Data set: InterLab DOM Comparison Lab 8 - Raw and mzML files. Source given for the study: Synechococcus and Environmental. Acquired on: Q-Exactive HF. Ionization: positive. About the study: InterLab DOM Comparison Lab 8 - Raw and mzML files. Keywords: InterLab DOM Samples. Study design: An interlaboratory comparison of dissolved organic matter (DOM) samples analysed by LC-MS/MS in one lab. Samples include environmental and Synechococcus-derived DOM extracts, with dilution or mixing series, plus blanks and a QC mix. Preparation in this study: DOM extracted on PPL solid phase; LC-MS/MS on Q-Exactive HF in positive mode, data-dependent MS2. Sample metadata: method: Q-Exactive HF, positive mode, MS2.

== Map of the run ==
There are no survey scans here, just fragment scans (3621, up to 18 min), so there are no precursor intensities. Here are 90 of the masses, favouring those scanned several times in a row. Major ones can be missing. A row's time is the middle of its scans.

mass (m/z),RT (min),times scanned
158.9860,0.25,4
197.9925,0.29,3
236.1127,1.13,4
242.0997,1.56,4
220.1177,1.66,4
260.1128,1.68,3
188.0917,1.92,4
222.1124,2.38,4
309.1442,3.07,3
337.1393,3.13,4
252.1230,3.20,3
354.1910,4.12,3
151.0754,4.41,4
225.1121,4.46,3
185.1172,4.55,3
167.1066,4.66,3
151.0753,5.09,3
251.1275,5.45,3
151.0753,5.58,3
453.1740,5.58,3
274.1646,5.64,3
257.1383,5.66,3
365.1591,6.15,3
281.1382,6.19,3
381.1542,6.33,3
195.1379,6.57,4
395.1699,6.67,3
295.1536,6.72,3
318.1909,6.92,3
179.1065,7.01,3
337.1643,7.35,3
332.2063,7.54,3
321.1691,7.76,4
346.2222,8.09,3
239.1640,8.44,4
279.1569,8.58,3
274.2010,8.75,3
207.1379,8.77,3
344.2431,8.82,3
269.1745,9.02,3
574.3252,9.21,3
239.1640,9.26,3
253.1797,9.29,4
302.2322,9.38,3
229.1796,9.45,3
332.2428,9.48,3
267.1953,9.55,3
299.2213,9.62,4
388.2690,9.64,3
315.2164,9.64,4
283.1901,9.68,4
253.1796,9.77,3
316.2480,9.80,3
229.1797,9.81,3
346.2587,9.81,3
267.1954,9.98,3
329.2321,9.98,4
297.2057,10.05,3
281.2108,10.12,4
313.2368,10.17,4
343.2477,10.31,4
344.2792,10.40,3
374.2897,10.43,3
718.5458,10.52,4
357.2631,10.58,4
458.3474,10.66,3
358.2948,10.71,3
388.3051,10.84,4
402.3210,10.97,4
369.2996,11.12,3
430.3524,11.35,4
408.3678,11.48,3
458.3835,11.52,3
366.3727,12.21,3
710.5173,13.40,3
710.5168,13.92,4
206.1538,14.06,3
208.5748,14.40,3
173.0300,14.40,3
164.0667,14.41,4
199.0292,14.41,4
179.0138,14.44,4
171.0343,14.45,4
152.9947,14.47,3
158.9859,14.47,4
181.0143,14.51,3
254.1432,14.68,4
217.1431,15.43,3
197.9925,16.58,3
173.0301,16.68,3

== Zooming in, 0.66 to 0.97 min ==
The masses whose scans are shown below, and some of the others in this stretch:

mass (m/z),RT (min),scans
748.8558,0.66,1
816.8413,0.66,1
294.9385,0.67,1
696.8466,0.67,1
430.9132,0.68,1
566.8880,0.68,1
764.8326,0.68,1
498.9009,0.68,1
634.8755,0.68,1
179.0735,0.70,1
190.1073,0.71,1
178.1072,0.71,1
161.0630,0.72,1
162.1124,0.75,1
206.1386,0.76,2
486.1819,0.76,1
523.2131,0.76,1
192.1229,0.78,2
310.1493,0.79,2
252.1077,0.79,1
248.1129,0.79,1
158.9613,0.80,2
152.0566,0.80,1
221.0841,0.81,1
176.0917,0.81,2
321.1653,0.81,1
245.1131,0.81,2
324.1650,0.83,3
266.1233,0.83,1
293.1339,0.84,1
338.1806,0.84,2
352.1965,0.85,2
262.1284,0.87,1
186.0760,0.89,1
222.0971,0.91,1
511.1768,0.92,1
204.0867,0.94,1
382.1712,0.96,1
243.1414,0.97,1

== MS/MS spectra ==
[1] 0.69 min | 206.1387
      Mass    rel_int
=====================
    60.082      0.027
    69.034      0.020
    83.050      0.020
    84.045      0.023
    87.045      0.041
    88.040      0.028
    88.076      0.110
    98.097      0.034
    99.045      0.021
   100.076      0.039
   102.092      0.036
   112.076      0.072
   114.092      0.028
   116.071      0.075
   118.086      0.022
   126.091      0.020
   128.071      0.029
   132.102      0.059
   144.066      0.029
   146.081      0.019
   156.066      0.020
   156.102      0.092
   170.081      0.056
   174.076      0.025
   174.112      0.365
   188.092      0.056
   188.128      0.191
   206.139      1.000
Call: Ion C9H20NO4+, likely [M+H]+ of C9H19NO4; structure open. Estimated probability 0.86.
Ranked candidates for C9H19NO4 [M+H]+: 4-(dimethylamino)-2-methoxy-6-methyloxane-3,5-diol, COC1OC(C)C(O)C(N(C)C)C1O (17%); something else (83%)
Peak assignments: m/z 206.139 precursor; m/z 188.128 C9H18NO3+ (H2O lost); m/z 174.112 C8H16NO3+ (CH4O lost); m/z 156.102 C8H14NO2+; m/z 146.081 C6H12NO3+ (C3H8O lost); m/z 144.066 C6H10NO3+; m/z 132.102 C6H14NO2+ (C3H6O2 lost); m/z 128.071 C6H10NO2+; m/z 126.091 C7H12NO+; m/z 118.086 C5H12NO2+ (C4H8O2 lost); m/z 116.071 C5H10NO2+ (C4H10O2 lost); m/z 114.092 C6H12NO+ (C3H8O3 lost); m/z 112.076 C6H10NO+; m/z 102.092 C5H12NO+ (C4H8O3 lost); m/z 100.076 C5H10NO+ (C4H10O3 lost); m/z 99.045 C5H7O2+; m/z 98.097 C6H12N+ (C3H8O4 lost); m/z 88.076 C4H10NO+ (C5H10O3 lost); m/z 88.040 C3H6NO2+ (C6H14O2 lost); m/z 87.045 C4H7O2+ (C5H13NO2 lost); m/z 84.045 C4H6NO+; m/z 83.050 C5H7O+; m/z 69.034 C4H5O+; m/z 60.082 C3H10N+ (C6H10O4 lost)

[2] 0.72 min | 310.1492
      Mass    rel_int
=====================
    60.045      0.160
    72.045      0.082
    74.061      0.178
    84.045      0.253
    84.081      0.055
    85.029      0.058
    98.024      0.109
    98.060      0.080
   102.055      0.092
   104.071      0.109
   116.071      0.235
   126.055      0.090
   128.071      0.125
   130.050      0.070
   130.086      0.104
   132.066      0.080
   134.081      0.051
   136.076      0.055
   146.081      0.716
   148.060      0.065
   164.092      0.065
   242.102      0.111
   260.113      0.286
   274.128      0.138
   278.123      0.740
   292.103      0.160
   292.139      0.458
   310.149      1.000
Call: Ion formula probably C12H24NO8+. This scan alone may not settle the call. Estimated probability 0.87.
Peak assignments: m/z 310.149 precursor; m/z 292.139 C12H22NO7+ (H2O lost); m/z 278.123 C11H20NO7+ (CH4O lost); m/z 274.128 C12H20NO6+ (2 H2O lost); m/z 260.113 C11H18NO6+; m/z 242.102 C11H16NO5+; m/z 164.092 C6H14NO4+ (C6H10O4 lost); m/z 148.060 C5H10NO4+ (C7H14O4 lost); m/z 146.081 C6H12NO3+ (C6H12O5 lost); m/z 136.076 C8H10NO+; m/z 134.081 C5H12NO3+ (C7H12O5 lost); m/z 132.066 C5H10NO3+ (C7H14O5 lost); m/z 130.086 C6H12NO2+ (C6H12O6 lost); m/z 130.050 C5H8NO3+ (C7H16O5 lost); m/z 128.071 C6H10NO2+ (C6H14O6 lost); m/z 126.055 C6H8NO2+; m/z 116.071 C5H10NO2+ (C7H14O6 lost); m/z 104.071 C4H10NO2+; m/z 102.055 C4H8NO2+; m/z 98.060 C5H8NO+; m/z 98.024 C4H4NO2+; m/z 85.029 C4H5O2+; m/z 84.081 C5H10N+; m/z 84.045 C4H6NO+; m/z 74.061 C3H8NO+; m/z 72.045 C3H6NO+; m/z 60.045 C2H6NO+

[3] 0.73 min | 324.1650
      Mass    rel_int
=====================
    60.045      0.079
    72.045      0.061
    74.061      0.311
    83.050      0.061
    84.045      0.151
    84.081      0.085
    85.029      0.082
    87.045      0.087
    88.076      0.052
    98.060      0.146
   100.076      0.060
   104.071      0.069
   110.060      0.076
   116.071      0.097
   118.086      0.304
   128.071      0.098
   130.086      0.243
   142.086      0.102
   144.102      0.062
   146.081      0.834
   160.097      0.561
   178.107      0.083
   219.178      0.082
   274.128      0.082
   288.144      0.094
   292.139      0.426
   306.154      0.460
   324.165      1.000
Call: The ion is C13H26NO8+. Estimated probability 0.98.
Peak assignments: m/z 324.165 precursor; m/z 306.154 C13H24NO7+ (H2O lost); m/z 292.139 C12H22NO7+ (CH4O lost); m/z 288.144 C13H22NO6+ (2 H2O lost); m/z 274.128 C12H20NO6+; m/z 178.107 C7H16NO4+ (C6H10O4 lost); m/z 160.097 C7H14NO3+ (C6H12O5 lost); m/z 146.081 C6H12NO3+ (C7H14O5 lost); m/z 144.102 C7H14NO2+ (C6H12O6 lost); m/z 142.086 C7H12NO2+ (C6H14O6 lost); m/z 130.086 C6H12NO2+ (C7H14O6 lost); m/z 128.071 C6H10NO2+ (C7H16O6 lost); m/z 118.086 C5H12NO2+; m/z 116.071 C5H10NO2+; m/z 110.060 C6H8NO+; m/z 104.071 C4H10NO2+; m/z 100.076 C5H10NO+; m/z 98.060 C5H8NO+; m/z 88.076 C4H10NO+; m/z 87.045 C4H7O2+; m/z 85.029 C4H5O2+; m/z 84.081 C5H10N+; m/z 84.045 C4H6NO+; m/z 83.050 C5H7O+; m/z 74.061 C3H8NO+; m/z 72.045 C3H6NO+; m/z 60.045 C2H6NO+

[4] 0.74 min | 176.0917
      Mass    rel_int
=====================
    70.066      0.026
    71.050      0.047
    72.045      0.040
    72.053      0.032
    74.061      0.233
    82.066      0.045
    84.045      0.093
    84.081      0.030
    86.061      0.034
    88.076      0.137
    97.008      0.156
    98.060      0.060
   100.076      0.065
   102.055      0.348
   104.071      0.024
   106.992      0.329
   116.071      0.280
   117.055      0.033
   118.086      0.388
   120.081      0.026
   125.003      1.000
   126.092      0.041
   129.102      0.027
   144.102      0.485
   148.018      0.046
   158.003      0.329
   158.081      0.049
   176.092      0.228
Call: Ion C7H14NO4+, likely [M+H]+ of C7H13NO4; structure open.

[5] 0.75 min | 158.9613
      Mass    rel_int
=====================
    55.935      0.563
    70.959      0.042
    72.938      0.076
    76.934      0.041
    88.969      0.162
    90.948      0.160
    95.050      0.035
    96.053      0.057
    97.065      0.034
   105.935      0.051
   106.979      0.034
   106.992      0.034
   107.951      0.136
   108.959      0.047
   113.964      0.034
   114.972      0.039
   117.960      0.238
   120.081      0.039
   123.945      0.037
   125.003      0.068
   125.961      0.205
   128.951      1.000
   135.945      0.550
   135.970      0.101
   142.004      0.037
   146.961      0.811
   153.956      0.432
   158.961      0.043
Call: Likely salt cluster ion. Estimated probability 0.80.

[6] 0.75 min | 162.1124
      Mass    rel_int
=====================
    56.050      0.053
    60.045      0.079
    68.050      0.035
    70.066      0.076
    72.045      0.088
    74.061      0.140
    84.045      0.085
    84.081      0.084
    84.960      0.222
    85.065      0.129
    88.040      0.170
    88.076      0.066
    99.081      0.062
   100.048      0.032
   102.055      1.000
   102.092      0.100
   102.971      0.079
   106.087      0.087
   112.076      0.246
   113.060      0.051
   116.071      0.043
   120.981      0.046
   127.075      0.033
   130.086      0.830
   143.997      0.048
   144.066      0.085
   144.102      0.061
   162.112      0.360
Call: The ion is C7H16NO3+. Estimated probability 1.00.
Peak assignments: m/z 162.112 precursor; m/z 144.102 C7H14NO2+ (H2O lost); m/z 130.086 C6H12NO2+ (CH4O lost); m/z 116.071 C5H10NO2+ (C2H6O lost); m/z 113.060 C6H9O2+; m/z 112.076 C6H10NO+; m/z 106.087 C4H12NO2+ (C3H4O lost); m/z 102.092 C5H12NO+ (C2H4O2 lost); m/z 102.055 C4H8NO2+ (C3H8O lost); m/z 99.081 C6H11O+ (CH5NO2 lost); m/z 88.076 C4H10NO+ (C3H6O2 lost); m/z 88.040 C3H6NO2+ (C4H10O lost); m/z 85.065 C5H9O+ (C2H7NO2 lost); m/z 84.081 C5H10N+ (C2H6O3 lost); m/z 84.045 C4H6NO+; m/z 74.061 C3H8NO+ (C4H8O2 lost); m/z 72.045 C3H6NO+ (C4H10O2 lost); m/z 70.066 C4H8N+ (C3H8O3 lost); m/z 60.045 C2H6NO+ (C5H10O2 lost); m/z 56.050 C3H6N+ (C4H10O3 lost)

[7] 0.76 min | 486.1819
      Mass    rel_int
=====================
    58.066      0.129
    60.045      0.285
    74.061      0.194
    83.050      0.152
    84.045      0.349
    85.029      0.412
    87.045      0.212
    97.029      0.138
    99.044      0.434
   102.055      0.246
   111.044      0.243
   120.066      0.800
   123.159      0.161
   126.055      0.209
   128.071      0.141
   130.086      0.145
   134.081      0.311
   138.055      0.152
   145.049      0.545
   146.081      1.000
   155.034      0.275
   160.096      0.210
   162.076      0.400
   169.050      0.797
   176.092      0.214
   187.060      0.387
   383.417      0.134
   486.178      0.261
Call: Ion formula probably C18H32NO14+. Estimated probability 0.83. Class: Organooxygen compounds.
Peak assignments: m/z 486.178 precursor; m/z 187.060 C8H11O5+; m/z 176.092 C7H14NO4+; m/z 169.050 C8H9O4+; m/z 162.076 C6H12NO4+; m/z 160.096 C7H14NO3+; m/z 155.034 C7H7O4+; m/z 146.081 C6H12NO3+; m/z 145.049 C6H9O4+; m/z 138.055 C7H8NO2+; m/z 134.081 C5H12NO3+; m/z 130.086 C6H12NO2+; m/z 128.071 C6H10NO2+; m/z 126.055 C6H8NO2+; m/z 120.066 C4H10NO3+; m/z 111.044 C6H7O2+; m/z 102.055 C4H8NO2+; m/z 99.044 C5H7O2+; m/z 97.029 C5H5O2+; m/z 87.045 C4H7O2+; m/z 85.029 C4H5O2+; m/z 84.045 C4H6NO+; m/z 83.050 C5H7O+; m/z 74.061 C3H8NO+; m/z 60.045 C2H6NO+; m/z 58.066 C3H8N+

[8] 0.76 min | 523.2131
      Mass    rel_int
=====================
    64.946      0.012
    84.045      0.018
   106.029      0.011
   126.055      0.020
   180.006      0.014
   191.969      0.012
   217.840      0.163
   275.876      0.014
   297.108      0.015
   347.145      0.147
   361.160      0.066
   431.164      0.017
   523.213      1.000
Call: Low-mass fragments fit 126.055 C6H8NO2+, 84.045 C4H6NO+.

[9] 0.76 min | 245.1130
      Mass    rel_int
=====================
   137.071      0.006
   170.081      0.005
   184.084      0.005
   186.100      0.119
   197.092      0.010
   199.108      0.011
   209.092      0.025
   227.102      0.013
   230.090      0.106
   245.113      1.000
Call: Likely Palythine, COC1=C(NCC(=O)O)CC(O)(CO)CC1=N (C10H16N2O5, [M+H]+). Estimated probability 0.79.
Ranked candidates for C10H16N2O5 [M+H]+: Palythine, COC1=C(NCC(=O)O)CC(O)(CO)CC1=N (79%); something else (21%)
Peak assignments: m/z 245.113 precursor; m/z 230.090 C9H14N2O5+•; m/z 227.102 C10H15N2O4+ (H2O lost); m/z 209.092 C10H13N2O3+ (2 H2O lost); m/z 199.108 C9H15N2O3+ (CH2O2 lost); m/z 197.092 C9H13N2O3+ (CH4O2 lost); m/z 170.081 C8H12NO3+ (piece *C1=C(OC)C(=N)CC(O)(CO)C1); m/z 137.071 C7H9N2O+ (C3H8O4 lost)

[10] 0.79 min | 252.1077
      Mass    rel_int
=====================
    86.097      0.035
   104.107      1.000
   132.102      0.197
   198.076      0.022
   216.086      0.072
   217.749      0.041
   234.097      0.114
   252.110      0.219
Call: [M+H]+ of C9H17NO7; best candidate, uncertain: CC(NC(C=O)C(O)C(O)C(O)CO)C(=O)O. Estimated probability 0.51.
Ranked candidates for C9H17NO7 [M+H]+: CC(NC(C=O)C(O)C(O)C(O)CO)C(=O)O (51%); N-(1-deoxy-fructopyranos-1-yl)-alanine betaine, CC(NCC1(O)OCC(O)C(O)C1O)C(=O)O (14%); N-(1-Deoxy-1-fructosyl)alanine, CC(NCC1(O)OC(CO)C(O)C1O)C(=O)O (9%); something else (26%)
Peak assignments: m/z 252.110 precursor; m/z 234.097 C9H16NO6+ (H2O lost); m/z 216.086 C9H14NO5+ (2 H2O lost); m/z 132.102 C6H14NO2+ (C3H4O5 lost); m/z 104.107 C5H14NO+ (C4H4O6 lost)

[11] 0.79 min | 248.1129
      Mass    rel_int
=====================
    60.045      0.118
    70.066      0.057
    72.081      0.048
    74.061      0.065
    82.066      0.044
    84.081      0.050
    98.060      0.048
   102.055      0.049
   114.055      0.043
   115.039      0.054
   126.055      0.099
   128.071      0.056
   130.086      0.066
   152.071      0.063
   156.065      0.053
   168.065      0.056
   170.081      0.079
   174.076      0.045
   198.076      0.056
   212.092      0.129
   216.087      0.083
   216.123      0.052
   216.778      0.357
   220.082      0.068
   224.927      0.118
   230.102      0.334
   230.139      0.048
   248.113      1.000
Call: Ion formula probably C10H18NO6+. Estimated probability 0.87.
Peak assignments: m/z 248.113 precursor; m/z 230.102 C10H16NO5+ (H2O lost); m/z 220.082 C8H14NO6+ (C2H4 lost); m/z 216.087 C9H14NO5+ (CH4O lost); m/z 212.092 C10H14NO4+ (2 H2O lost); m/z 198.076 C9H12NO4+; m/z 174.076 C7H12NO4+ (C3H6O2 lost); m/z 170.081 C8H12NO3+ (C2H6O3 lost); m/z 168.065 C8H10NO3+; m/z 156.065 C7H10NO3+ (C3H8O3 lost); m/z 152.071 C8H10NO2+; m/z 130.086 C6H12NO2+ (C4H6O4 lost); m/z 128.071 C6H10NO2+ (C4H8O4 lost); m/z 126.055 C6H8NO2+ (C4H10O4 lost); m/z 115.039 C5H7O3+ (C5H11NO3 lost); m/z 114.055 C5H8NO2+ (C5H10O4 lost); m/z 102.055 C4H8NO2+ (C6H10O4 lost); m/z 98.060 C5H8NO+ (C5H10O5 lost); m/z 84.081 C5H10N+ (C5H8O6 lost); m/z 82.066 C5H8N+ (C5H10O6 lost); m/z 74.061 C3H8NO+ (C7H10O5 lost); m/z 72.081 C4H10N+ (C6H8O6 lost); m/z 70.066 C4H8N+ (C6H10O6 lost); m/z 60.045 C2H6NO+ (C8H12O5 lost)

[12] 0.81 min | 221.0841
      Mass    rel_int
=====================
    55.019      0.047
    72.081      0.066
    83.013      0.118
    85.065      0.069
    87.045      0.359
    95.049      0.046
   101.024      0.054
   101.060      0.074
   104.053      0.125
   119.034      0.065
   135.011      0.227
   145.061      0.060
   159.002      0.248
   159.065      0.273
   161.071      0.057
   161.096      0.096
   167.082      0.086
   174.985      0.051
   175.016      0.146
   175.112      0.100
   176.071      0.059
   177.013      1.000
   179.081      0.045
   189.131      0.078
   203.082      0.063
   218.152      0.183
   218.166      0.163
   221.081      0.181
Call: Ion formula probably C9H17O4S+. The call may need more than this one scan.

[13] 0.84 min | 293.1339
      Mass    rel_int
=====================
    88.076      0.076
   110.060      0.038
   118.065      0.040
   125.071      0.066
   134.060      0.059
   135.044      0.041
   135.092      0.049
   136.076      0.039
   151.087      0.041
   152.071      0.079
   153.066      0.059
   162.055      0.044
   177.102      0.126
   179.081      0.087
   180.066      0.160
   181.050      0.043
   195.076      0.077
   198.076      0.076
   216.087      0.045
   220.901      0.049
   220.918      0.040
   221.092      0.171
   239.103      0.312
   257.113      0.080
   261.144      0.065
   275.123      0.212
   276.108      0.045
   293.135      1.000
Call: Ion C11H21N2O7+, likely [M+H]+ of C11H20N2O7; structure open. Estimated probability 0.97.
Peak assignments: m/z 293.135 precursor; m/z 276.108 C11H18NO7+ (NH3 lost); m/z 257.113 C11H17N2O5+ (2 H2O lost); m/z 239.103 C11H15N2O4+ (3 H2O lost); m/z 221.092 C11H13N2O3+; m/z 216.087 C9H14NO5+ (C2H7NO2 lost); m/z 198.076 C9H12NO4+; m/z 195.076 C9H11N2O3+; m/z 181.050 C9H9O4+; m/z 180.066 C9H10NO3+; m/z 179.081 C9H11N2O2+; m/z 177.102 C10H13N2O+; m/z 162.055 C9H8NO2+; m/z 153.066 C7H9N2O2+; m/z 152.071 C8H10NO2+; m/z 151.087 C8H11N2O+; m/z 136.076 C8H10NO+; m/z 135.092 C8H11N2+; m/z 135.044 C8H7O2+; m/z 134.060 C8H8NO+; m/z 125.071 C6H9N2O+ (C5H12O6 lost); m/z 118.065 C8H8N+; m/z 110.060 C6H8NO+ (C5H13NO6 lost); m/z 88.076 C4H10NO+

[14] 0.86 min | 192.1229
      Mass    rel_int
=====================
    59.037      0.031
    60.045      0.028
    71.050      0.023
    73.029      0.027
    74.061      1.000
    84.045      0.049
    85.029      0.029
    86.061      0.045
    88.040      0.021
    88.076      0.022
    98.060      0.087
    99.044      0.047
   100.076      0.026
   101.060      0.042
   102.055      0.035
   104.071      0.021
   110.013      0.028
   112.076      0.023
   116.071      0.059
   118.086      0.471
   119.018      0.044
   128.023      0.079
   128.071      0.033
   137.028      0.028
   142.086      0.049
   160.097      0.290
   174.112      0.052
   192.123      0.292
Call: The ion is C8H18NO4+. Estimated probability 1.00.
Peak assignments: m/z 192.123 precursor; m/z 174.112 C8H16NO3+ (H2O lost); m/z 160.097 C7H14NO3+ (CH4O lost); m/z 142.086 C7H12NO2+; m/z 118.086 C5H12NO2+ (C3H6O2 lost); m/z 116.071 C5H10NO2+ (C3H8O2 lost); m/z 101.060 C5H9O2+ (C3H9NO2 lost); m/z 99.044 C5H7O2+; m/z 98.060 C5H8NO+; m/z 86.061 C4H8NO+ (C4H10O3 lost); m/z 84.045 C4H6NO+; m/z 74.061 C3H8NO+ (C5H10O3 lost)

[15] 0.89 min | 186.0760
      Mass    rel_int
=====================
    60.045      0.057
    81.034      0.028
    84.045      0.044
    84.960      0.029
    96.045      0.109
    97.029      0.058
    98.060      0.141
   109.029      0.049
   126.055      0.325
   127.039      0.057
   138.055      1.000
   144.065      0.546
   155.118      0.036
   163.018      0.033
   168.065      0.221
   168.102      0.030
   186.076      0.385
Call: The ion is C8H12NO4+. Estimated probability 1.00. Class: Organooxygen compounds.
Peak assignments: m/z 186.076 precursor; m/z 168.065 C8H10NO3+ (H2O lost); m/z 144.065 C6H10NO3+ (C2H2O lost); m/z 138.055 C7H8NO2+ (CH4O2 lost); m/z 127.039 C6H7O3+ (C2H5NO lost); m/z 126.055 C6H8NO2+ (C2H4O2 lost); m/z 109.029 C6H5O2+ (C2H7NO2 lost); m/z 98.060 C5H8NO+ (C3H4O3 lost); m/z 97.029 C5H5O2+ (C3H7NO2 lost); m/z 96.045 C5H6NO+ (C3H6O3 lost); m/z 84.045 C4H6NO+ (C4H6O3 lost); m/z 60.045 C2H6NO+ (C6H6O3 lost)

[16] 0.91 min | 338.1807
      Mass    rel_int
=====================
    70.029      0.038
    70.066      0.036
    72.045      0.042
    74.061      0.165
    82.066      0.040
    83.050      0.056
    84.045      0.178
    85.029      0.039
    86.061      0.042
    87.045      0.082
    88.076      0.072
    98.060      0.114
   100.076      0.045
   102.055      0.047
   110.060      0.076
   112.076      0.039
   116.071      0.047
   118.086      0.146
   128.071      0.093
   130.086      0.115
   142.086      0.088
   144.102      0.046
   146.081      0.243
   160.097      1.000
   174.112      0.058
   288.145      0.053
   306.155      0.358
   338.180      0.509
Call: The ion is C14H28NO8+. Estimated probability 1.00.
Peak assignments: m/z 338.180 precursor; m/z 306.155 C13H24NO7+ (CH4O lost); m/z 288.145 C13H22NO6+; m/z 174.112 C8H16NO3+ (C6H12O5 lost); m/z 160.097 C7H14NO3+ (C7H14O5 lost); m/z 146.081 C6H12NO3+ (C8H16O5 lost); m/z 144.102 C7H14NO2+ (C7H14O6 lost); m/z 142.086 C7H12NO2+ (C7H16O6 lost); m/z 130.086 C6H12NO2+; m/z 128.071 C6H10NO2+; m/z 118.086 C5H12NO2+; m/z 116.071 C5H10NO2+; m/z 110.060 C6H8NO+; m/z 102.055 C4H8NO2+; m/z 100.076 C5H10NO+; m/z 98.060 C5H8NO+; m/z 88.076 C4H10NO+; m/z 87.045 C4H7O2+; m/z 86.061 C4H8NO+; m/z 84.045 C4H6NO+; m/z 83.050 C5H7O+; m/z 74.061 C3H8NO+; m/z 72.045 C3H6NO+

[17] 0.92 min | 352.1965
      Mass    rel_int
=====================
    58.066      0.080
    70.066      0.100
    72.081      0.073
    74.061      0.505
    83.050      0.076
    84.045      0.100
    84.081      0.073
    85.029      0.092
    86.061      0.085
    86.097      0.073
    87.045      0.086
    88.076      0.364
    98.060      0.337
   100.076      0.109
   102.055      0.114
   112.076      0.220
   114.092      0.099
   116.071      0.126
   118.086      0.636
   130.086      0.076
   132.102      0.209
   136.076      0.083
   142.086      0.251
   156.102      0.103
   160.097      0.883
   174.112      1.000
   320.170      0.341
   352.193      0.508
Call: Precursor loses CH4O to 320.170. Formula candidates: C15H30NO8+, score 0.90. Under C15H30NO8+: fragment formulas: 320.170 C14H26NO7+, 174.112 C8H16NO3+, 160.097 C7H14NO3+, 156.102 C8H14NO2+, 87.045 C4H7O2+, 85.029 C4H5O2+, 83.050 C5H7O+.

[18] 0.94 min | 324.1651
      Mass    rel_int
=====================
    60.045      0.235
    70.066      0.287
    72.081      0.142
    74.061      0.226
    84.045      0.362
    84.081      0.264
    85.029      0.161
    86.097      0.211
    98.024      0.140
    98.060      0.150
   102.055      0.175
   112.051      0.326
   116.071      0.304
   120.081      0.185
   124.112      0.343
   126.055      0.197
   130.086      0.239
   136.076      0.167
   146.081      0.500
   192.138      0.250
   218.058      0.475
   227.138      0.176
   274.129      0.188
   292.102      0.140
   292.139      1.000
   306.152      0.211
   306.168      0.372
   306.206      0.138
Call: Ion formula probably C13H26NO8+. Estimated probability 0.83.
Ranked candidates for C13H25NO8 [M+H]+: COC1CN(CC2OC(OC)C(O)C(O)C2O)CC(CO)O1 (14%); COC1OC(CCC2NCC(O)C(O)C2O)C(O)C(O)C1O (6%); COC1(CCN2CC(O)C(O)C2CO)OC(CO)C(O)C1O (5%); something else (75%)
Peak assignments: m/z 292.139 C12H22NO7+ (CH4O lost); m/z 274.129 C12H20NO6+; m/z 192.138 C12H18NO+; m/z 146.081 C6H12NO3+ (C7H14O5 lost); m/z 136.076 C8H10NO+; m/z 130.086 C6H12NO2+ (C7H14O6 lost); m/z 126.055 C6H8NO2+; m/z 124.112 C8H14N+; m/z 120.081 C8H10N+; m/z 116.071 C5H10NO2+; m/z 102.055 C4H8NO2+; m/z 98.060 C5H8NO+; m/z 98.024 C4H4NO2+; m/z 86.097 C5H12N+; m/z 85.029 C4H5O2+; m/z 84.081 C5H10N+; m/z 84.045 C4H6NO+; m/z 74.061 C3H8NO+; m/z 72.081 C4H10N+; m/z 70.066 C4H8N+; m/z 60.045 C2H6NO+

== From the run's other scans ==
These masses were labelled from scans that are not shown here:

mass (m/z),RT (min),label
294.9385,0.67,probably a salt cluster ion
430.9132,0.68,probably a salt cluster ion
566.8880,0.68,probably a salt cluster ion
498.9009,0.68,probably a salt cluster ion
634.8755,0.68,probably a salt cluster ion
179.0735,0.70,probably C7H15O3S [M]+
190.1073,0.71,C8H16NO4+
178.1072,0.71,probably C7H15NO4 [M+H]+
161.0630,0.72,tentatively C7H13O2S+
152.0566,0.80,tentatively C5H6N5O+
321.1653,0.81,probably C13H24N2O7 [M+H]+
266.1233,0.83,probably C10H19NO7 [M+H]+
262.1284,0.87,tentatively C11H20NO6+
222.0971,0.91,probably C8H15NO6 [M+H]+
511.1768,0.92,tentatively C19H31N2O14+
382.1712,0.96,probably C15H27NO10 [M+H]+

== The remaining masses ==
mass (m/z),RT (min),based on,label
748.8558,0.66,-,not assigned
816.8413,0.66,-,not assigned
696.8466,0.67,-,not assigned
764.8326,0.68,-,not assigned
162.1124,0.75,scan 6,C7H16NO3+
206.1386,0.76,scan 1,probably C9H19NO4 [M+H]+
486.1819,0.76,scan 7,tentatively C18H32NO14+
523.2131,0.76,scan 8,not assigned
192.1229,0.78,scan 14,C8H18NO4+
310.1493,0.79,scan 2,tentatively C12H24NO8+
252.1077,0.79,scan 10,"tentatively CC(NC(C=O)C(O)C(O)C(O)CO)C(=O)O, C9H17NO7 [M+H]+"
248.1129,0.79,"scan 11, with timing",probably [M+H-H2O]+ of the molecule that gives 266.1233 (C10H19NO7)
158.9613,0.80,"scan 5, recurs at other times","probably a salt cluster ion (perhaps background, or a peak's tail)"
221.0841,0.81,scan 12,tentatively C9H17O4S+
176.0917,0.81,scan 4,probably C7H13NO4 [M+H]+
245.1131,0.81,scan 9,"likely Palythine, C10H16N2O5 [M+H]+"
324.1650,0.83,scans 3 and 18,C13H26NO8+
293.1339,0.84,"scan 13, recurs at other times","probably C11H20N2O7 [M+H]+ (perhaps background, or a peak's tail)"
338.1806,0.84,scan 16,C14H28NO8+
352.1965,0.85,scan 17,not assigned
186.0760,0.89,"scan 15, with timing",probably [M+H-2H2O]+ of the molecule that gives 222.0971 (C8H15NO6)
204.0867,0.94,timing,probably [M+H-H2O]+ of the molecule that gives 222.0971 (C8H15NO6)
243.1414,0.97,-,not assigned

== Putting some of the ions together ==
- At 0.83 min, 2 masses probably come from one molecule, C10H19NO7: 266.1233 [M+H]+ and 248.1129 [M+H-H2O]+.
- At 0.91 min, 3 masses probably come from one molecule, C8H15NO6: 222.0971 [M+H]+, 204.0867 [M+H-H2O]+ and 186.0760 [M+H-2H2O]+.